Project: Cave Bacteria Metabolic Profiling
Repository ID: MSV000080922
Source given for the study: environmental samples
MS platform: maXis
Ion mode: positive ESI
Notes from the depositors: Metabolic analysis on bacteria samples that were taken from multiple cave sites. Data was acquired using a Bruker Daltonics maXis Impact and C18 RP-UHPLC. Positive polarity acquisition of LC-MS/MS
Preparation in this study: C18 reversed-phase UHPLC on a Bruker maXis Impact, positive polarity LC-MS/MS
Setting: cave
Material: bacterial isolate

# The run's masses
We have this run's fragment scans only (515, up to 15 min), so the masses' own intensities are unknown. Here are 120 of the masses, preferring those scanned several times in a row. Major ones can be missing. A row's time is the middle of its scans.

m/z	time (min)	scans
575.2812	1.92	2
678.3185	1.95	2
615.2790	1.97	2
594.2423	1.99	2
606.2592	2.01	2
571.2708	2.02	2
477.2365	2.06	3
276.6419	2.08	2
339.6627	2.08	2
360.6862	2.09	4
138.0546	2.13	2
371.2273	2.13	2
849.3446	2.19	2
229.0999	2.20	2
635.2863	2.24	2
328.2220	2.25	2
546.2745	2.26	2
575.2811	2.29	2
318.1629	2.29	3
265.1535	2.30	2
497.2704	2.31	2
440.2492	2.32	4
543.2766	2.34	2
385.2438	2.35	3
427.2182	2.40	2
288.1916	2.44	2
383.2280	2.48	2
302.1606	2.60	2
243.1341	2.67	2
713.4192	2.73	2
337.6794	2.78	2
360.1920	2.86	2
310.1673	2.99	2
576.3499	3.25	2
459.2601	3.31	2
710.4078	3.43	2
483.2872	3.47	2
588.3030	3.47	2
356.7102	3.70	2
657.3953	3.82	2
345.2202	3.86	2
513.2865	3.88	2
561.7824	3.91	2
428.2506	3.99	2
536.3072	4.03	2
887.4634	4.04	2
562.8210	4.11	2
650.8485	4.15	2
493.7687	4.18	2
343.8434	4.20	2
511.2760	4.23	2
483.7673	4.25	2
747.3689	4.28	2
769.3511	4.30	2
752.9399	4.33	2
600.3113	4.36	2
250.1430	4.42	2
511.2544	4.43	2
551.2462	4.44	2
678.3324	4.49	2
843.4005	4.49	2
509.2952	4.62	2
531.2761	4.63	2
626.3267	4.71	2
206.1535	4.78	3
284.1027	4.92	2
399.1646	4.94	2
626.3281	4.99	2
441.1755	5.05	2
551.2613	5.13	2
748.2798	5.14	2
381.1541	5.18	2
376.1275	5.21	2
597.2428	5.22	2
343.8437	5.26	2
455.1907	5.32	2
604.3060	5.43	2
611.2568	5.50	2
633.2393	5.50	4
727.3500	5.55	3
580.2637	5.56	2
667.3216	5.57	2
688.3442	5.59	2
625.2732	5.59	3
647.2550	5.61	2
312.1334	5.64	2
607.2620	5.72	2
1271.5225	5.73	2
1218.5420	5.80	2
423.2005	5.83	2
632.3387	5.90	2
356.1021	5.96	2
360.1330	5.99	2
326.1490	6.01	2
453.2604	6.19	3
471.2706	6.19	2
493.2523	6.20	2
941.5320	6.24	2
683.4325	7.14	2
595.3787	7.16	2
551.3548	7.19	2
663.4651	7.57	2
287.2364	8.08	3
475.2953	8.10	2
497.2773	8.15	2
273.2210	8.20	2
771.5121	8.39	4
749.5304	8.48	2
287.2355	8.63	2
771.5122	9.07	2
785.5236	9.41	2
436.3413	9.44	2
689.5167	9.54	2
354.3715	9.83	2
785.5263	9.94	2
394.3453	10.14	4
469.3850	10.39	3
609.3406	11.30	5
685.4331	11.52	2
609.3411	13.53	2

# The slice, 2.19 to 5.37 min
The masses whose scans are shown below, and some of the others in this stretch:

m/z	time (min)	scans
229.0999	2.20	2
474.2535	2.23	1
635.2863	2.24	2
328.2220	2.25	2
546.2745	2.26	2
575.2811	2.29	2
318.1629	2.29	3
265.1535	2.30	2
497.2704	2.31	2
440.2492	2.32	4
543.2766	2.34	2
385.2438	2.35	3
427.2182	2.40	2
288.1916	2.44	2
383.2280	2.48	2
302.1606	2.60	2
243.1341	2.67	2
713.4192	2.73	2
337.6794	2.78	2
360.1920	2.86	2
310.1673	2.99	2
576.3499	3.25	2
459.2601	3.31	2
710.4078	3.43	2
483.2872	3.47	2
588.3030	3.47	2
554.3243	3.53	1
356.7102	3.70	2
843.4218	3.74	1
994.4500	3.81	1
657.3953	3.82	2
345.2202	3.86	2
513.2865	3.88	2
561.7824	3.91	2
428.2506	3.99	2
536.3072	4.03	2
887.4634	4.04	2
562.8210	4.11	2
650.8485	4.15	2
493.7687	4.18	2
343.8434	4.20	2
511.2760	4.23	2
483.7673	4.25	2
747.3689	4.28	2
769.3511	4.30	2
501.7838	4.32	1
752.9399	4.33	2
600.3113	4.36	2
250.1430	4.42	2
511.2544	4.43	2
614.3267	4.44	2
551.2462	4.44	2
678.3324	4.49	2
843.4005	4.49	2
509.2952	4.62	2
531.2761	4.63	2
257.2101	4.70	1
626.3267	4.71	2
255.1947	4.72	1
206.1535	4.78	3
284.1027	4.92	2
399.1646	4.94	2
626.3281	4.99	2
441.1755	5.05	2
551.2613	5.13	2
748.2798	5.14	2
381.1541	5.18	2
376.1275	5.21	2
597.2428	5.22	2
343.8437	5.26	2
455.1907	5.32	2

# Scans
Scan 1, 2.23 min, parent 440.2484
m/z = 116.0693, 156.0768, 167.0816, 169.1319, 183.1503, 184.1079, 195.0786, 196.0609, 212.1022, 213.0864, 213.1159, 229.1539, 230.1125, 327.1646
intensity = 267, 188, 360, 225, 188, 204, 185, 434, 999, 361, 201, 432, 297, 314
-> C20H34N5O6+; most likely C20H33N5O6 as [M+H]+. No structure assigned. This scan alone may not settle the call.
Chance of each structure for C20H33N5O6 [M+H]+: CCC(C)C(NC(=O)C1CCCN1)C(=O)N1CCCC1C(=O)NC(CC(N)=O)C(=O)O (in silico), p=0.10; CC(C)CC(NC(=O)C1CCCN1)C(=O)N1CCCC1C(=O)NC(CC(N)=O)C(=O)O (in silico), p=0.07; not listed, p=0.83

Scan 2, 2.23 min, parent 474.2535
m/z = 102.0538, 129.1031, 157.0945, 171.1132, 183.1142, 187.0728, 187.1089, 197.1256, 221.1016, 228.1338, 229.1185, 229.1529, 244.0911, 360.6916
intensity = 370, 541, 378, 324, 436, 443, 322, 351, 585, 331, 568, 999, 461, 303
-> Low-mass fragments fit 102.0538 C4H8NO2+. No confident formula. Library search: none.

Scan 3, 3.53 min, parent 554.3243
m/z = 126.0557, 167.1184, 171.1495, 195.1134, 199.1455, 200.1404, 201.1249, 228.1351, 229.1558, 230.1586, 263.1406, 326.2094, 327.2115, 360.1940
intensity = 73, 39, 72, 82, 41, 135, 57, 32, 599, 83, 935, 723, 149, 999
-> Tentative composition C26H44N5O8+.

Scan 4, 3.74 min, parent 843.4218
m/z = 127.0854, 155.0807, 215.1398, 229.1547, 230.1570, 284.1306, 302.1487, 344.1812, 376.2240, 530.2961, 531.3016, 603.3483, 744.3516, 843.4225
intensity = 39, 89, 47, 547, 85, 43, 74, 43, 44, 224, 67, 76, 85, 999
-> C38H60N8NaO12+; most likely C38H60N8O12 as [M+Na]+. No structure assigned. Another ion of the same compound would help confirm this.

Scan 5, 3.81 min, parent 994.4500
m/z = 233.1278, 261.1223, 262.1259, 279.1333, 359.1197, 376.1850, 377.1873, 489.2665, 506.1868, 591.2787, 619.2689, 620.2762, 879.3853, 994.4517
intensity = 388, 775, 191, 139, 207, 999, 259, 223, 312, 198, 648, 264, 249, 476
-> Tentative composition C47H64N9O15+.

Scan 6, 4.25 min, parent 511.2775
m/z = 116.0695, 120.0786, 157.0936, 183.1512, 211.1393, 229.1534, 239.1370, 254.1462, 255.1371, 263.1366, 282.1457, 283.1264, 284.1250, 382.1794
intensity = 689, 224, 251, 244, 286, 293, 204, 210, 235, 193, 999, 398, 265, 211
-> Low-mass fragments fit 116.0695 C5H10NO2+. No confident formula. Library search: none.

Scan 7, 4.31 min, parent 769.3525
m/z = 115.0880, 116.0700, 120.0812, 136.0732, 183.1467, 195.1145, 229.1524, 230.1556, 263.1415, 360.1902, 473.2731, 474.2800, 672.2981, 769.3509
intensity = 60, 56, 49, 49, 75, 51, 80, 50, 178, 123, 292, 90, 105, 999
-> C39H50N6NaO9+; most likely C39H50N6O9 as [M+Na]+. No structure assigned. Class: Polypeptides. Another ion of the same compound would help confirm this.

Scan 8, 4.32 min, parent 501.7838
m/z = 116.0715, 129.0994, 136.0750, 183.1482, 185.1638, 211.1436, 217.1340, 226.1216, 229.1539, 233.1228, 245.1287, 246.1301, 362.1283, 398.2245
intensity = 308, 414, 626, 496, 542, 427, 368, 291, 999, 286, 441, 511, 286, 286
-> Low-mass fragments fit 116.0715 C5H10NO2+. No confident formula. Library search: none.

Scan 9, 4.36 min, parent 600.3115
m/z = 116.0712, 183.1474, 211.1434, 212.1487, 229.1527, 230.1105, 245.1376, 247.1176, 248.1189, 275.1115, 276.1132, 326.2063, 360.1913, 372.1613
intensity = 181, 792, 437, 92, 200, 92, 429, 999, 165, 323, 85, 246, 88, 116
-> Tentative composition C29H42N7O7+.

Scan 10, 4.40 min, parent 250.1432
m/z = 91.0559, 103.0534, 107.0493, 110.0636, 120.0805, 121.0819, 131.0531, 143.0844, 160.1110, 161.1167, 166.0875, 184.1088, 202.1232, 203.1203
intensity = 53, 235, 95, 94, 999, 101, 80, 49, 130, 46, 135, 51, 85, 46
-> Ion formula C14H20NO3+; adduct and structure open. Class: Carboxylic acids and derivatives.

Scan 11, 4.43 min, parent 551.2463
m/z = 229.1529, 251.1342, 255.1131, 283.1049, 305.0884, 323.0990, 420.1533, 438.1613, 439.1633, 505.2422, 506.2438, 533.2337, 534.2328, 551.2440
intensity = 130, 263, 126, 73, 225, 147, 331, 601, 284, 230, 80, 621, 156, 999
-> Neutral losses: H2O to 533.2337, CH2O2 to 505.2422. C27H36N4NaO7+; most likely C27H36N4O7 as [M+Na]+. No structure assigned. This scan alone may not settle the call.

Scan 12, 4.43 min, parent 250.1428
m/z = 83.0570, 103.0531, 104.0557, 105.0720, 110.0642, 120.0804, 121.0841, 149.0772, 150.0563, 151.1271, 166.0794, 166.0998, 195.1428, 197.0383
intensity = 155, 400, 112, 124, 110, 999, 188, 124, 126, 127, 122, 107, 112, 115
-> Tentative composition C14H20NO3+.

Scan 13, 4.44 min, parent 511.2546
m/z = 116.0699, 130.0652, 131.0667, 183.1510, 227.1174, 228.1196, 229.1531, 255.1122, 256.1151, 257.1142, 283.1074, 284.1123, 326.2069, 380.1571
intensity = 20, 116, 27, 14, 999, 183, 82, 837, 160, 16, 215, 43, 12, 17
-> C27H35N4O6+; most likely C27H34N4O6 as [M+H]+. No structure assigned.

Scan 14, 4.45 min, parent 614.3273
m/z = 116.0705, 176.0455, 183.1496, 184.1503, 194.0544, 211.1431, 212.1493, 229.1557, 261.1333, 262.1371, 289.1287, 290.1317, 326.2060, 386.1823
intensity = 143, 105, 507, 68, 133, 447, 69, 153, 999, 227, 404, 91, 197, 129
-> Tentative composition C30H44N7O7+.

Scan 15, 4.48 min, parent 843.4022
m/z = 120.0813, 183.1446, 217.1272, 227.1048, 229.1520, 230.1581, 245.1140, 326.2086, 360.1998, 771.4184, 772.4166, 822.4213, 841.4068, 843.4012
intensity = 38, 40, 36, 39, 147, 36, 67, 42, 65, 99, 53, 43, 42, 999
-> Tentative composition C41H56N8NaO10+. Another ion of the same compound would help confirm this.

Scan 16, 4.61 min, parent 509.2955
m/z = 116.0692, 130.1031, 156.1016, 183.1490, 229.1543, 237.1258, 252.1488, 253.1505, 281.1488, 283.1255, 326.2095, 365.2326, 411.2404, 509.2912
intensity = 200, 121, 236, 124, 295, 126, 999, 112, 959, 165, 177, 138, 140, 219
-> Tentative composition C25H41N4O7+.

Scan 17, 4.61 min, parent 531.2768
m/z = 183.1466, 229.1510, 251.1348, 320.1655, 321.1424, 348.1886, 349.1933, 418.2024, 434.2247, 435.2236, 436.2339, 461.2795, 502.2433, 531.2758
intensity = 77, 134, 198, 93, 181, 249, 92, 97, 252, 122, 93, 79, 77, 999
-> C25H40N4NaO7+; most likely C25H40N4O7 as [M+Na]+. No structure assigned. This scan alone may not settle the call.

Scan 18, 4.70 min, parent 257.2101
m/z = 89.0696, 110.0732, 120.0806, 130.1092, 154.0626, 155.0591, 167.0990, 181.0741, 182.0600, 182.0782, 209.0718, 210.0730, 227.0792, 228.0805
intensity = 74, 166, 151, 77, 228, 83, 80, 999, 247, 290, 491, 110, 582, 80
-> No confident formula. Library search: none.

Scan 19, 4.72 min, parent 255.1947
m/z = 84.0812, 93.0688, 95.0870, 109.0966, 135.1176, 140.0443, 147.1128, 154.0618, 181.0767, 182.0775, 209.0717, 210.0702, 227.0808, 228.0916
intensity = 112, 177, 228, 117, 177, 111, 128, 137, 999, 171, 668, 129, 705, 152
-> Low-mass fragments fit 135.1176 C10H15+, 95.0870 C7H11+. No confident formula. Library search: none.

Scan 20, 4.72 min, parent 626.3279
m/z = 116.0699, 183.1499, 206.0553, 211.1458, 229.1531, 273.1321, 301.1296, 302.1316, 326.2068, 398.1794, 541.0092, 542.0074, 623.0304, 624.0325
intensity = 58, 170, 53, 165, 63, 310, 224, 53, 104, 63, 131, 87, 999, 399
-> C31H44N7O7+; most likely C31H43N7O7 as [M+H]+. No structure assigned. Much of the strong signal is not assigned to this ion.

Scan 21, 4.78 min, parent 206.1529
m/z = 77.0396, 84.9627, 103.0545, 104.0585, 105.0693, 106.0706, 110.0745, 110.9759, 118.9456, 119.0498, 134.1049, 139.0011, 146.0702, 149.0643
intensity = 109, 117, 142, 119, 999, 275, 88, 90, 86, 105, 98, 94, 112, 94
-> Tentative composition C13H20NO+.

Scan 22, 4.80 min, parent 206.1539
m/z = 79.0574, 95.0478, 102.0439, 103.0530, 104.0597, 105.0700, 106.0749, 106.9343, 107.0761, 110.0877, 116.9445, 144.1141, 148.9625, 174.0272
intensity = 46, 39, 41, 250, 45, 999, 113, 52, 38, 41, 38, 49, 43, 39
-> Ion formula C13H20NO+; adduct and structure open. This scan alone may not settle the call.

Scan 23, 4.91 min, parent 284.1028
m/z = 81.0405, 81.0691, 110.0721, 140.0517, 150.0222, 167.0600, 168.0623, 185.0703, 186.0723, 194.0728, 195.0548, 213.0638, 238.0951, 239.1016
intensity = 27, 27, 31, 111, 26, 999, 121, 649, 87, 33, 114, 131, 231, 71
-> C15H14N3O3+; most likely C15H13N3O3 as [M+H]+. No structure assigned. Class: Indoles and derivatives.
Chance of each structure for C15H13N3O3 [M+H]+: 2-(9H-pyrido[3,4-b]indole-3-carbonylamino)propanoic acid, CC(NC(=O)c1cc2c(cn1)[nH]c1ccccc12)C(=O)O, p=0.51; CC(NC(=O)c1nccc2c1[nH]c1ccccc12)C(=O)O (in silico), p=0.08; not listed, p=0.41

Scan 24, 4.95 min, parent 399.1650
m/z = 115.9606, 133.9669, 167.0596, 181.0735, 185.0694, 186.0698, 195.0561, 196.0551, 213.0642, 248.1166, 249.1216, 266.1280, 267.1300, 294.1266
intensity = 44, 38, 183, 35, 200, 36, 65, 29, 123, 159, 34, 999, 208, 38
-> C20H23N4O5+; most likely C20H22N4O5 as [M+H]+. No structure assigned.
Chance of each structure for C20H22N4O5 [M+H]+: CC(C)C(NC(=O)c1cc2c(cn1)[nH]c1ccccc12)C(=O)NC(CO)C(=O)O (in silico), p=0.20; not listed, p=0.80

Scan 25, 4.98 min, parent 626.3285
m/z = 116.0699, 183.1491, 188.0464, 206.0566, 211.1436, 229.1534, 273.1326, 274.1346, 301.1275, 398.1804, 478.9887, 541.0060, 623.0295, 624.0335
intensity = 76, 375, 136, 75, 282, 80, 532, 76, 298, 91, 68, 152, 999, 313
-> C31H44N7O7+; most likely C31H43N7O7 as [M+H]+. No structure assigned.

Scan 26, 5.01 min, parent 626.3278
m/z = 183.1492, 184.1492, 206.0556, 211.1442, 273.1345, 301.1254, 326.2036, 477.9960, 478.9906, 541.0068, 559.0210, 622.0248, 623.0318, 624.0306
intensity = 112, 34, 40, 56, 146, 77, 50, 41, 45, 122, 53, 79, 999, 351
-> C31H44N7O7+; most likely C31H43N7O7 as [M+H]+. No structure assigned. Much of the strong signal is not assigned to this ion.

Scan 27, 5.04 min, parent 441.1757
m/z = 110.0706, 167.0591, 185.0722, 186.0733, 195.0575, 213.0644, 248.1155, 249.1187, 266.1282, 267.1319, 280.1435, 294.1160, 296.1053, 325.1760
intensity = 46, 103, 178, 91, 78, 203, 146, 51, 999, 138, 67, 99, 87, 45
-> C22H25N4O6+; most likely C22H24N4O6 as [M+H]+. No structure assigned. Class: Carboxylic acids and derivatives.
Chance of each structure for C22H24N4O6 [M+H]+: CC(C)C(NC(=O)c1cc2c(cn1)[nH]c1ccccc12)C(=O)NC(CCC(=O)O)C(=O)O (in silico), p=0.22; not listed, p=0.78

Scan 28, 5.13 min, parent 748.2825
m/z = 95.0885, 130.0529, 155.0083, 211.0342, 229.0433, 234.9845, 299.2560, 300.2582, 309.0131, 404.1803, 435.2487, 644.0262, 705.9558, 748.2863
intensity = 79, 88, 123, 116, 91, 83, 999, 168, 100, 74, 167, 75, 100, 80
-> No confident formula. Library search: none.

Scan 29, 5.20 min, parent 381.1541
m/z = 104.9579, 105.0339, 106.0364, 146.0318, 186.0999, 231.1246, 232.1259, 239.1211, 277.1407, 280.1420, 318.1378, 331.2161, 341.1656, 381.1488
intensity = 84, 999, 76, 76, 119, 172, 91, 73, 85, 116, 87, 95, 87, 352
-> No confident formula. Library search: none.

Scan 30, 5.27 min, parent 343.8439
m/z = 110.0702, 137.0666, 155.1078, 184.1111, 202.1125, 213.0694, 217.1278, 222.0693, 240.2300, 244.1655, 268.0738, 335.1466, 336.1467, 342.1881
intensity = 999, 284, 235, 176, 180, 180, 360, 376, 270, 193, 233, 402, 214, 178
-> No confident formula. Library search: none.

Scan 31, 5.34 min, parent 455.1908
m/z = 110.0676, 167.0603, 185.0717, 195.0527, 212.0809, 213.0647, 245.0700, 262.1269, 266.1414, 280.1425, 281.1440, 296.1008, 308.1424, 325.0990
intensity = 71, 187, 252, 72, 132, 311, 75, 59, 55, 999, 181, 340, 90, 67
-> Tentative composition C23H27N4O6+.

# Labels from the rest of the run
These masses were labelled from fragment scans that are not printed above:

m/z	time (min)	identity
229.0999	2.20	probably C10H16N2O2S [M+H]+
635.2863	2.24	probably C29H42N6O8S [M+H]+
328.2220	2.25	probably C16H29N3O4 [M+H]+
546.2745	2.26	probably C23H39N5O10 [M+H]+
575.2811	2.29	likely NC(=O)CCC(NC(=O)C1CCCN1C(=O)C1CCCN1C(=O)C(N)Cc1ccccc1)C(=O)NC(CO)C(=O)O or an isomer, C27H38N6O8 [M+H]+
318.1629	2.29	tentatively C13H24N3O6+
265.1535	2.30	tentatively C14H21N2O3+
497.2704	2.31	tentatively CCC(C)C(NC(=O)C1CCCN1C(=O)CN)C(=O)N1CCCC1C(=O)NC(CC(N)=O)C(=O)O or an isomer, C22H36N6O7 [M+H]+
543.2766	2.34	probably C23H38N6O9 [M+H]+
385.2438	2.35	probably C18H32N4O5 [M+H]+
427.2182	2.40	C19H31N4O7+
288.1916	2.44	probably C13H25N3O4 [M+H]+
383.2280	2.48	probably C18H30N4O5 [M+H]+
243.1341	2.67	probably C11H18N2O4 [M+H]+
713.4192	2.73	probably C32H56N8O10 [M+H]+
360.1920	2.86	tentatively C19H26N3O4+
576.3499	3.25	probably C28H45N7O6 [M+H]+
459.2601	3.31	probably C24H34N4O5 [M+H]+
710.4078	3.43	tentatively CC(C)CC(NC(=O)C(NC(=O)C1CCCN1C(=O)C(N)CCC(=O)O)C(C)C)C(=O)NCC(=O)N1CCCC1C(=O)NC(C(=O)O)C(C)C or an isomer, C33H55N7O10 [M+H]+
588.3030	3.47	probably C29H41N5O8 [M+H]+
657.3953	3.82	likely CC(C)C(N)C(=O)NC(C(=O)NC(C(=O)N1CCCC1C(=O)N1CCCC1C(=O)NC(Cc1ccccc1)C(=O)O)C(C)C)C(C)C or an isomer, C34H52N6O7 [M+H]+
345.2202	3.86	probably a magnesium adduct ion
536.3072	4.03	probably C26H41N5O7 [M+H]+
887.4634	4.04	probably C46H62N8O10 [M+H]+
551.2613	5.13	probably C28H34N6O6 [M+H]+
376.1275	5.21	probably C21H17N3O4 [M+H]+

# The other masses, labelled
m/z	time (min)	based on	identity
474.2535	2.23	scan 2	unlabelled
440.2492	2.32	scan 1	probably C20H33N5O6 [M+H]+
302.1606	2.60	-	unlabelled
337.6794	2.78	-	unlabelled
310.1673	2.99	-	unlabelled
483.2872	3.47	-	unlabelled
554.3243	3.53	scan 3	tentatively C26H44N5O8+
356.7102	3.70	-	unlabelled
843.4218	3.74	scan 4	probably C38H60N8O12 [M+Na]+
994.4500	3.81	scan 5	tentatively C47H64N9O15+
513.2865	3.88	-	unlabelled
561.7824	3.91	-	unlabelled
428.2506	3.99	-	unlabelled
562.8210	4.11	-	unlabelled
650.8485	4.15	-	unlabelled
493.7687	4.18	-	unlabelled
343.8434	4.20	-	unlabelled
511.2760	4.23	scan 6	unlabelled
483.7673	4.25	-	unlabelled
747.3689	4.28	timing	probably [M+H]+ of the molecule that gives 769.3511 (C39H50N6O9)
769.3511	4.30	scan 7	probably C39H50N6O9 [M+Na]+
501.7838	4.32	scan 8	unlabelled
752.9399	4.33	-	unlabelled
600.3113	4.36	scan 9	tentatively C29H42N7O7+
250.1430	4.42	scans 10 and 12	C14H20NO3+
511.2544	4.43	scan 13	probably C27H34N4O6 [M+H]+
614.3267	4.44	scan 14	tentatively C30H44N7O7+
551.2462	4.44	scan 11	probably C27H36N4O7 [M+Na]+
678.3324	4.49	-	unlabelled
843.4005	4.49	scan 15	tentatively C41H56N8NaO10+
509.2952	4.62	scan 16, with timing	probably [M+H]+ of the molecule that gives 531.2761 (C25H40N4O7)
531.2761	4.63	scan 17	probably C25H40N4O7 [M+Na]+
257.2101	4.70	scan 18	unlabelled
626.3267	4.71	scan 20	probably C31H43N7O7 [M+H]+ (the spectrum may be mixed)
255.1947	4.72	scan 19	unlabelled
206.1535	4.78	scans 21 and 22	tentatively C13H20NO+
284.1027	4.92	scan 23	probably C15H13N3O3 [M+H]+
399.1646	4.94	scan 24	probably C20H22N4O5 [M+H]+
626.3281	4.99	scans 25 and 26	probably C31H43N7O7 [M+H]+
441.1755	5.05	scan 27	probably C22H24N4O6 [M+H]+
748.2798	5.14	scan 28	unlabelled
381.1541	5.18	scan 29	unlabelled
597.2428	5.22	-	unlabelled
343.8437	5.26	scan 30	unlabelled
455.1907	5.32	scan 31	tentatively C23H27N4O6+

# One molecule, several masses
- At 4.30 min, 2 masses probably come from one molecule, C39H50N6O9: 769.3511 [M+Na]+ and 747.3689 [M+H]+.
- At 4.63 min, 2 masses probably come from one molecule, C25H40N4O7: 531.2761 [M+Na]+ and 509.2952 [M+H]+.